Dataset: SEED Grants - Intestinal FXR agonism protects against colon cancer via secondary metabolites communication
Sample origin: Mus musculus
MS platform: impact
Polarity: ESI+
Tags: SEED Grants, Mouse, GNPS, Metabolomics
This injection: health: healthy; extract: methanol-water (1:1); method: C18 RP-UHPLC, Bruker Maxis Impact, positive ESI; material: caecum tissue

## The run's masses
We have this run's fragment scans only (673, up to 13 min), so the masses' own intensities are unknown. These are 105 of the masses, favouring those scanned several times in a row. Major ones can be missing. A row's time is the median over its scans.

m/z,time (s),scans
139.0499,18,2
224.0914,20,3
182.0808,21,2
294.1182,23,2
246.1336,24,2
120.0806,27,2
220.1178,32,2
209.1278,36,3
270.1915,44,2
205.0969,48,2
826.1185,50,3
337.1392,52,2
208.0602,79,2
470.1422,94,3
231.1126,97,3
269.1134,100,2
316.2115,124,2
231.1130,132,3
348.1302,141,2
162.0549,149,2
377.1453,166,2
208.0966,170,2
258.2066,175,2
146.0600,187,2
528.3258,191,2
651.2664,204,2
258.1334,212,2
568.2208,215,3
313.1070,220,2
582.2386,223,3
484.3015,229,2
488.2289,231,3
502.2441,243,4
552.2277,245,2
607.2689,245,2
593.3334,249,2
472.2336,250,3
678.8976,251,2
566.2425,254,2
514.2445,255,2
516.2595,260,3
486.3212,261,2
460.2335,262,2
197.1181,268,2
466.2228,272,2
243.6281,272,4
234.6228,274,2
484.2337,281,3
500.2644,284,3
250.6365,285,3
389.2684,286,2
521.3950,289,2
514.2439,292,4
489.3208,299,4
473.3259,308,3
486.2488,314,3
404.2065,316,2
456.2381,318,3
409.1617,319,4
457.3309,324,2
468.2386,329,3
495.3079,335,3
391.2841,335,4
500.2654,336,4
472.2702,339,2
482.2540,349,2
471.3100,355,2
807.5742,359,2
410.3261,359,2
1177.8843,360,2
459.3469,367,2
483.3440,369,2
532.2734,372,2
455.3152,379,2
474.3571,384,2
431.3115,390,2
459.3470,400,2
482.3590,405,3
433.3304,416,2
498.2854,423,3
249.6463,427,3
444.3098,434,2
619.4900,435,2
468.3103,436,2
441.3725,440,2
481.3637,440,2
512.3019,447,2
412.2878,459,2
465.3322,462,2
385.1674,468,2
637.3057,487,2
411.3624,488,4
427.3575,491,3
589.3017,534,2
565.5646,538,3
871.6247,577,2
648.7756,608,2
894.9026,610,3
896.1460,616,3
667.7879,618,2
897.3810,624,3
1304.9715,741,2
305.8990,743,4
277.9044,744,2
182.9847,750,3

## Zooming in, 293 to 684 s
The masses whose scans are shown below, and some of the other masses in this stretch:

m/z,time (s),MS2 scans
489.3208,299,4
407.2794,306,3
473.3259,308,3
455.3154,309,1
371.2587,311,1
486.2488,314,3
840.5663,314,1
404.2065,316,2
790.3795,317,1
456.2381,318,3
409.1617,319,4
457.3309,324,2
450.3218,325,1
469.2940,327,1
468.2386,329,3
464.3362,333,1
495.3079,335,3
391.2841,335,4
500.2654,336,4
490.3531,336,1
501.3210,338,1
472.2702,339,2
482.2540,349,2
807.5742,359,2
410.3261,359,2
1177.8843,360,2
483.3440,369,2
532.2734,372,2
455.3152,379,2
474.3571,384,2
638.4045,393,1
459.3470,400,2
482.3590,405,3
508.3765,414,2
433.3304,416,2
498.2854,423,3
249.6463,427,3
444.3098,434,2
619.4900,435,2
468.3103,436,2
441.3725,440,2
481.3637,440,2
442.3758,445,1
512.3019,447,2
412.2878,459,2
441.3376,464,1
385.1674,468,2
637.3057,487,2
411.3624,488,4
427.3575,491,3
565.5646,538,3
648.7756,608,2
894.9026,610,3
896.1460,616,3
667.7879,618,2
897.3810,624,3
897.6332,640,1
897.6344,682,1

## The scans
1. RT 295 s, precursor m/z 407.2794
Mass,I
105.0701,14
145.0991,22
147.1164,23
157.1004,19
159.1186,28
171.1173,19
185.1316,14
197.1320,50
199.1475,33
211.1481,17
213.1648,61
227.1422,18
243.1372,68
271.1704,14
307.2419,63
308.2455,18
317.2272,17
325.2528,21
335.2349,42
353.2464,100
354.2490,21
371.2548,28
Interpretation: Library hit: 3-alpha-7-beta-12-keto; C24H38O5; [M+H]+; CC(CCC(=O)O)C1CCC2C3C(O)CC4CC(O)CCC4(C)C3CC(=O)C12C. Class: Lipids and lipid-like molecules / Steroids and steroid derivatives.
Peak formulas, by exact mass: 353.2464: C24H33O2+; 325.2528: C23H33O+; 307.2419: C23H31+; 211.1481: C16H19+; 199.1475: C15H19+; 197.1320: C15H17+; 185.1316: C14H17+; 171.1173: C13H15+; 157.1004: C12H13+; 147.1164: C11H15+; 105.0701: C8H9+

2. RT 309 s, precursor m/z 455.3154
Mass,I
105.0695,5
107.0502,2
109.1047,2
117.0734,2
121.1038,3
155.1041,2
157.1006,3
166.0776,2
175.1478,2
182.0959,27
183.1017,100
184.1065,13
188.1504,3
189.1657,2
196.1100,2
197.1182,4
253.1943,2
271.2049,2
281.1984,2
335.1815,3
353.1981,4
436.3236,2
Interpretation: Best ion formula, uncertain: C29H43O4+. Another ion of the same compound would help confirm this. Estimated probability 0.86.
Peak formulas, by exact mass: 183.1017: C10H15O3+; 105.0695: C8H9+

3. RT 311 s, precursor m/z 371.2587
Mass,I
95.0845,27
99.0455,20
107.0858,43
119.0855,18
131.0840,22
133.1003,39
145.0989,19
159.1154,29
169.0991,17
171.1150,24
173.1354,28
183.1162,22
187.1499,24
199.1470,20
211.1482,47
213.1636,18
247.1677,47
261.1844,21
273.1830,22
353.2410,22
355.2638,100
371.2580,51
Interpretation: This mass peaks at the same time as that of scan 1, and the two masses fit one molecule, C24H38O5, as [M+H]+ there and [M+H-2H2O]+ here. The ion is then C24H35O3+.

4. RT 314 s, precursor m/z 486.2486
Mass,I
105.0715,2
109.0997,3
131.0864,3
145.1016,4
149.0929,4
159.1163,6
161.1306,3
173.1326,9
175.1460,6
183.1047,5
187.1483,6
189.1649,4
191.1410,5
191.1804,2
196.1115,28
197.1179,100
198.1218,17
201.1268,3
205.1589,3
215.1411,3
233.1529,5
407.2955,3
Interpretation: Fragments with one fitting formula: 173.1326 C13H17+, 159.1163 C12H15+.

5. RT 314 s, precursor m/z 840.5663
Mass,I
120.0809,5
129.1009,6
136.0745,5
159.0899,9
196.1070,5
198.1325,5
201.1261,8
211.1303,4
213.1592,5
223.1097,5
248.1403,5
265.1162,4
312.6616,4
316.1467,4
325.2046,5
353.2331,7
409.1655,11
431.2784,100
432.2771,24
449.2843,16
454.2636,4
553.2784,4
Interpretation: Best ion formula, uncertain: C48H80NaO10+. The selected precursor is its M+1 isotope peak. Estimated probability 0.86.

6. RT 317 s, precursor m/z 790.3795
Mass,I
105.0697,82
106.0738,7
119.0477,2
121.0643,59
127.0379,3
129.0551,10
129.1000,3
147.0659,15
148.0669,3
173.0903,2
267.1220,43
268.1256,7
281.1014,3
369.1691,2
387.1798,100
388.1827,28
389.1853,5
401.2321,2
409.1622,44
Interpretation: Best ion formula, uncertain: C44H56NO12+. Another ion of the same compound would help confirm this. Estimated probability 0.65.
Peak formulas, by exact mass: 387.1798: C22H27O6+; 267.1220: C14H19O5+; 147.0659: C6H11O4+; 129.0551: C6H9O3+; 121.0643: C8H9O+; 105.0697: C8H9+

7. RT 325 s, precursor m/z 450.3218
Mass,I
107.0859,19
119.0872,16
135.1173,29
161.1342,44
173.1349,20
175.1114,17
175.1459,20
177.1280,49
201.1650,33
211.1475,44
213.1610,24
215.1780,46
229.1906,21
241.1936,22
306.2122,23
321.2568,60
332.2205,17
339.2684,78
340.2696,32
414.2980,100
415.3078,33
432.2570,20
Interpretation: [M+H]+ of C26H43NO5; best candidate, uncertain: glycodeoxycholic acid, CC(CCC(=O)NCC(=O)O)C1CCC2C3CCC4CC(O)CCC4(C)C3CC(O)C12C.

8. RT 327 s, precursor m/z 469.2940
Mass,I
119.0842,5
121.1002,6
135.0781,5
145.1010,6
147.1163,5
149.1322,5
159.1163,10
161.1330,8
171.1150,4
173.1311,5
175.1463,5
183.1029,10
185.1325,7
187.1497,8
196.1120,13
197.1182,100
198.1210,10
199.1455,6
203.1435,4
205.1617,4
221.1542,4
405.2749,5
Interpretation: Composition C29H41O5+; not identified further. A better scan would help confirm this.

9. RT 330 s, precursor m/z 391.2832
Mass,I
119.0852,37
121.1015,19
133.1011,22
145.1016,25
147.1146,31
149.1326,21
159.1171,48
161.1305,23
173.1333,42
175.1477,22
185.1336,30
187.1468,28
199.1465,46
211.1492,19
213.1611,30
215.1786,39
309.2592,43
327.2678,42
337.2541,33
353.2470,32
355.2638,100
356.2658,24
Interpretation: Composition C24H39O4+; not identified further.

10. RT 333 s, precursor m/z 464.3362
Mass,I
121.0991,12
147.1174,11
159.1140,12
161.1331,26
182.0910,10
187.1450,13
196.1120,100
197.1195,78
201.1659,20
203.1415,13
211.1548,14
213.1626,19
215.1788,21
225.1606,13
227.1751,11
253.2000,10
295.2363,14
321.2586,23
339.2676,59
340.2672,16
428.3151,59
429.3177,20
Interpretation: Tentatively Ala-DCA, CC(NC(=O)CCC(C)C1CCC2C3CCC4CC(O)CCC4(C)C3CC(O)C12C)C(=O)O or a related isomer (C27H45NO5, [M+H]+). Estimated probability 0.58.
Peak formulas, by exact mass: 428.3151: C27H42NO3+; 339.2676: C24H35O+; 215.1788: C16H23+; 213.1626: C16H21+; 197.1195: C14H15N+•; 196.1120: C14H14N+; 161.1331: C12H17+; 147.1174: C11H15+

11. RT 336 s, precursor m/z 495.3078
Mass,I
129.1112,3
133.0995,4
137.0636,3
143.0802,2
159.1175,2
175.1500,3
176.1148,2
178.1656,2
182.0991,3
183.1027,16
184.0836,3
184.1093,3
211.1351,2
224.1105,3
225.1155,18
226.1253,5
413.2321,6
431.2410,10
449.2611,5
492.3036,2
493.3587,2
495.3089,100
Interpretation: Composition C29H44NaO5+; not identified further. Another ion of the same compound would help confirm this.

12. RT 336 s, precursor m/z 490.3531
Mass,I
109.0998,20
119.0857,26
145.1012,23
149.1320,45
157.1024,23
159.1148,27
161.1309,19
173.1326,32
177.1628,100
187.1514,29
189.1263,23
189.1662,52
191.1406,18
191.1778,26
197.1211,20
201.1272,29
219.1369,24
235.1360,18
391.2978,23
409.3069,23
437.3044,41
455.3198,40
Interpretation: Best ion formula, uncertain: C29H48NO5+.

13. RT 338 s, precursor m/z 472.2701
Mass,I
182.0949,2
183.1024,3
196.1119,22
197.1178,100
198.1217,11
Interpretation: Best ion formula, uncertain: C27H38NO6+. A better scan would help confirm this. Estimated probability 0.74.
Peak formulas, by exact mass: 197.1178: C11H17O3+; 196.1119: C14H14N+

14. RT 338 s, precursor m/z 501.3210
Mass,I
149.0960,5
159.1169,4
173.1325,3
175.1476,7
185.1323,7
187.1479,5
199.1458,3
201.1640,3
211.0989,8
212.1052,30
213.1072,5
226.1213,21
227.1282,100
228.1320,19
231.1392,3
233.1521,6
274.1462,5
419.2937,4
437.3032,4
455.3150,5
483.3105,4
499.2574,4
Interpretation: Ion C30H45O6+, likely [M+H]+ of C30H44O6; structure open. Estimated probability 0.77.
Peak formulas, by exact mass: 483.3105: C30H43O5+; 455.3150: C29H43O4+; 227.1282: C12H19O4+; 187.1479: C14H19+; 185.1323: C14H17+; 175.1476: C13H19+; 149.0960: C10H13O+

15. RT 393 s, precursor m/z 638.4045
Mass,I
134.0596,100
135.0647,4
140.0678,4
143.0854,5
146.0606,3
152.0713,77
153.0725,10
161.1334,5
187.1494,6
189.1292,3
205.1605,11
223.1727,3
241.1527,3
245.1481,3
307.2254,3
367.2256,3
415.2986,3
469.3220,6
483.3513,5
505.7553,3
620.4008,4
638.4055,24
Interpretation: Best ion formula, uncertain: C38H56NO7+. A better scan would help confirm this. Estimated probability 0.79.
Peak formulas, by exact mass: 638.4055: C38H56NO7+ (precursor); 152.0713: C8H10NO2+; 143.0854: C11H11+; 134.0596: C8H8NO+

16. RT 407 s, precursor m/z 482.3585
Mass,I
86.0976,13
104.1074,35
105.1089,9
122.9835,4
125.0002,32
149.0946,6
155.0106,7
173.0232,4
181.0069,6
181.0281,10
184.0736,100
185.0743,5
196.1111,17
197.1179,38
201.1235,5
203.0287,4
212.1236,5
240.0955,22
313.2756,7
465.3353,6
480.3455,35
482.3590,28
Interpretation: Likely the lipid LPC O-16:0 (C24H52NO6P, [M+H]+). Estimated probability 0.71.
Peak formulas, by exact mass: 482.3590: C24H53NO6P+ (precursor); 197.1179: C11H17O3+; 184.0736: C5H15NO4P+; 155.0106: C3H8O5P+; 125.0002: C2H6O4P+; 122.9835: C2H4O4P+; 104.1074: C5H14NO+

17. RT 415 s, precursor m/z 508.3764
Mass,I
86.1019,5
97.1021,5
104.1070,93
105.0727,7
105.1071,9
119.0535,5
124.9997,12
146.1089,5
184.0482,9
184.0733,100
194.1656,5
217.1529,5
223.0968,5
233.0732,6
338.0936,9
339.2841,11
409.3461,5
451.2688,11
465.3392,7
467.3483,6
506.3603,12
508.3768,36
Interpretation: Ion C26H55NO6P+, likely [M+H]+ of C26H54NO6P; structure open. Estimated probability 0.85. Likely class: Glycerophospholipids.
Peak formulas, by exact mass: 508.3768: C26H55NO6P+ (precursor); 467.3483: C24H52O6P+; 184.0733: C5H15NO4P+; 124.9997: C2H6O4P+; 104.1070: C5H14NO+

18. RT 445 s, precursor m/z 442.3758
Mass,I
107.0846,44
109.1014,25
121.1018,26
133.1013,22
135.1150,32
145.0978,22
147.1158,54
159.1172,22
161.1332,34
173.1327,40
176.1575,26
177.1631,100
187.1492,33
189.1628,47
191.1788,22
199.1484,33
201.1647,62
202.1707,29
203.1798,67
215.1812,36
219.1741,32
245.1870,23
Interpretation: Best ion formula, uncertain: C30H49O2+. The selected precursor is its M+1 isotope peak. Estimated probability 0.68.

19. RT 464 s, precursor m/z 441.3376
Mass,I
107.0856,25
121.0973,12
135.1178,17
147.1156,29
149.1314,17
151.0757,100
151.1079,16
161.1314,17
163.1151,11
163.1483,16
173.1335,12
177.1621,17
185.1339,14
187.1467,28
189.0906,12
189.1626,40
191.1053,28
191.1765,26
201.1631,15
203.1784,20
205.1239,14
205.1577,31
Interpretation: Best ion formula, uncertain: C29H45O3+. Estimated probability 0.54.
Peak formulas, by exact mass: 205.1577: C14H21O+; 203.1784: C15H23+; 201.1631: C15H21+; 189.1626: C14H21+; 189.0906: C12H13O2+; 163.1483: C12H19+; 161.1314: C12H17+; 151.0757: C9H11O2+; 149.1314: C11H17+; 107.0856: C8H11+

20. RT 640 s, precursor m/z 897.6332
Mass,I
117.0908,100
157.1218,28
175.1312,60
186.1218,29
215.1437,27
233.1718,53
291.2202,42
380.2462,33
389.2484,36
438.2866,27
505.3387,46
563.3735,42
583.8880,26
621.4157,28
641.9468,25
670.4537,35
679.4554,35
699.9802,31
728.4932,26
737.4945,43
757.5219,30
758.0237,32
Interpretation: Fragments with one fitting formula: 157.1218 C9H17O2+, 117.0908 C6H13O2+.

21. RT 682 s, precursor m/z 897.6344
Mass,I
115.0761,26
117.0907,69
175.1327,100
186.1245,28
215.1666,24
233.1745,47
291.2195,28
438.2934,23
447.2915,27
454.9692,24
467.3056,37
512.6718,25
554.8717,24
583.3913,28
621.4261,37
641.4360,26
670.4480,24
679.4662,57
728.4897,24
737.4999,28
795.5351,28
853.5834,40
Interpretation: Fragments with one fitting formula: 117.0907 C6H13O2+.

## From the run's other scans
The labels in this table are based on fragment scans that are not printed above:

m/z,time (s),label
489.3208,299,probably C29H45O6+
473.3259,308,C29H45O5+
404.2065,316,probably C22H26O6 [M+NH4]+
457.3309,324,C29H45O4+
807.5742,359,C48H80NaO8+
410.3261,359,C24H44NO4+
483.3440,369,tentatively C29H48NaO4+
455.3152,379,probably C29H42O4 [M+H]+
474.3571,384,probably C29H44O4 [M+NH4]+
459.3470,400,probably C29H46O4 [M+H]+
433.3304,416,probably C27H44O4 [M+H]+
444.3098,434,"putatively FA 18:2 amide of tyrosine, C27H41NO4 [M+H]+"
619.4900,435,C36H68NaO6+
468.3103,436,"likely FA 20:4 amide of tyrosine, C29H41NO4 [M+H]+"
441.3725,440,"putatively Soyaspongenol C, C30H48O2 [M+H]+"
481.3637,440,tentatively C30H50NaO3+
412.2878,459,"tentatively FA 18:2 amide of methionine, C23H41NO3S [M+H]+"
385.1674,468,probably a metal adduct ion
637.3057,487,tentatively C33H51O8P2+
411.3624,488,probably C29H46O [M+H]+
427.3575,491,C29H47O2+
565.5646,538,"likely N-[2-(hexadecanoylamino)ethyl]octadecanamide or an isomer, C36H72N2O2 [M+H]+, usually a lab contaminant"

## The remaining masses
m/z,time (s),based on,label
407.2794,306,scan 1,"putatively 3-alpha-7-beta-12-keto, C24H38O5 [M+H]+"
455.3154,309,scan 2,tentatively C29H43O4+
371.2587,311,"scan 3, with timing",probably [M+H-2H2O]+ of the molecule that gives 407.2794 (putatively 3-alpha-7-beta-12-keto)
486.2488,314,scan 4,no label
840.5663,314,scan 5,perhaps an isotope peak of C48H80NaO10+
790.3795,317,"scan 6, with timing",probably [2M+NH4]+ of the molecule that gives 404.2065 (C22H26O6)
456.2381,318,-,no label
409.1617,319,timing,probably [M+Na]+ of the molecule that gives 404.2065 (C22H26O6)
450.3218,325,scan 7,"tentatively glycodeoxycholic acid, C26H43NO5 [M+H]+"
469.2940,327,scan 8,probably C29H41O5+
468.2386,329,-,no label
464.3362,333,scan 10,"tentatively Ala-DCA or an isomer, C27H45NO5 [M+H]+"
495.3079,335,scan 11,probably C29H44NaO5+
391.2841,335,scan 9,probably C24H39O4+
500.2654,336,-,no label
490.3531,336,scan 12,tentatively C29H48NO5+
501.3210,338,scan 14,probably C30H44O6 [M+H]+
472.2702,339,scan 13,tentatively C27H38NO6+
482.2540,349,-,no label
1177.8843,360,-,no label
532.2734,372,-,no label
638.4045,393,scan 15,tentatively C38H56NO7+
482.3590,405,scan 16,"likely LPC O-16:0, C24H52NO6P [M+H]+"
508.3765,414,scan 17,probably C26H54NO6P [M+H]+
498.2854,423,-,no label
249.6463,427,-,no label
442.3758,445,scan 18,perhaps an isotope peak of C30H49O2+
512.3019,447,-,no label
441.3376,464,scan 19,tentatively C29H45O3+
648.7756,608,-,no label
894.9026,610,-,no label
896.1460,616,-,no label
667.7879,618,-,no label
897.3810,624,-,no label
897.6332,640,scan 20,no label
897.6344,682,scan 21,no label

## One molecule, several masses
- At 306 s, 2 masses probably come from one molecule, putatively 3-alpha-7-beta-12-keto (C24H38O5): 407.2794 [M+H]+ and 371.2587 [M+H-2H2O]+.
- At 316 s, 3 masses probably come from one molecule, C22H26O6: 404.2065 [M+NH4]+, 409.1617 [M+Na]+ and 790.3795 [2M+NH4]+.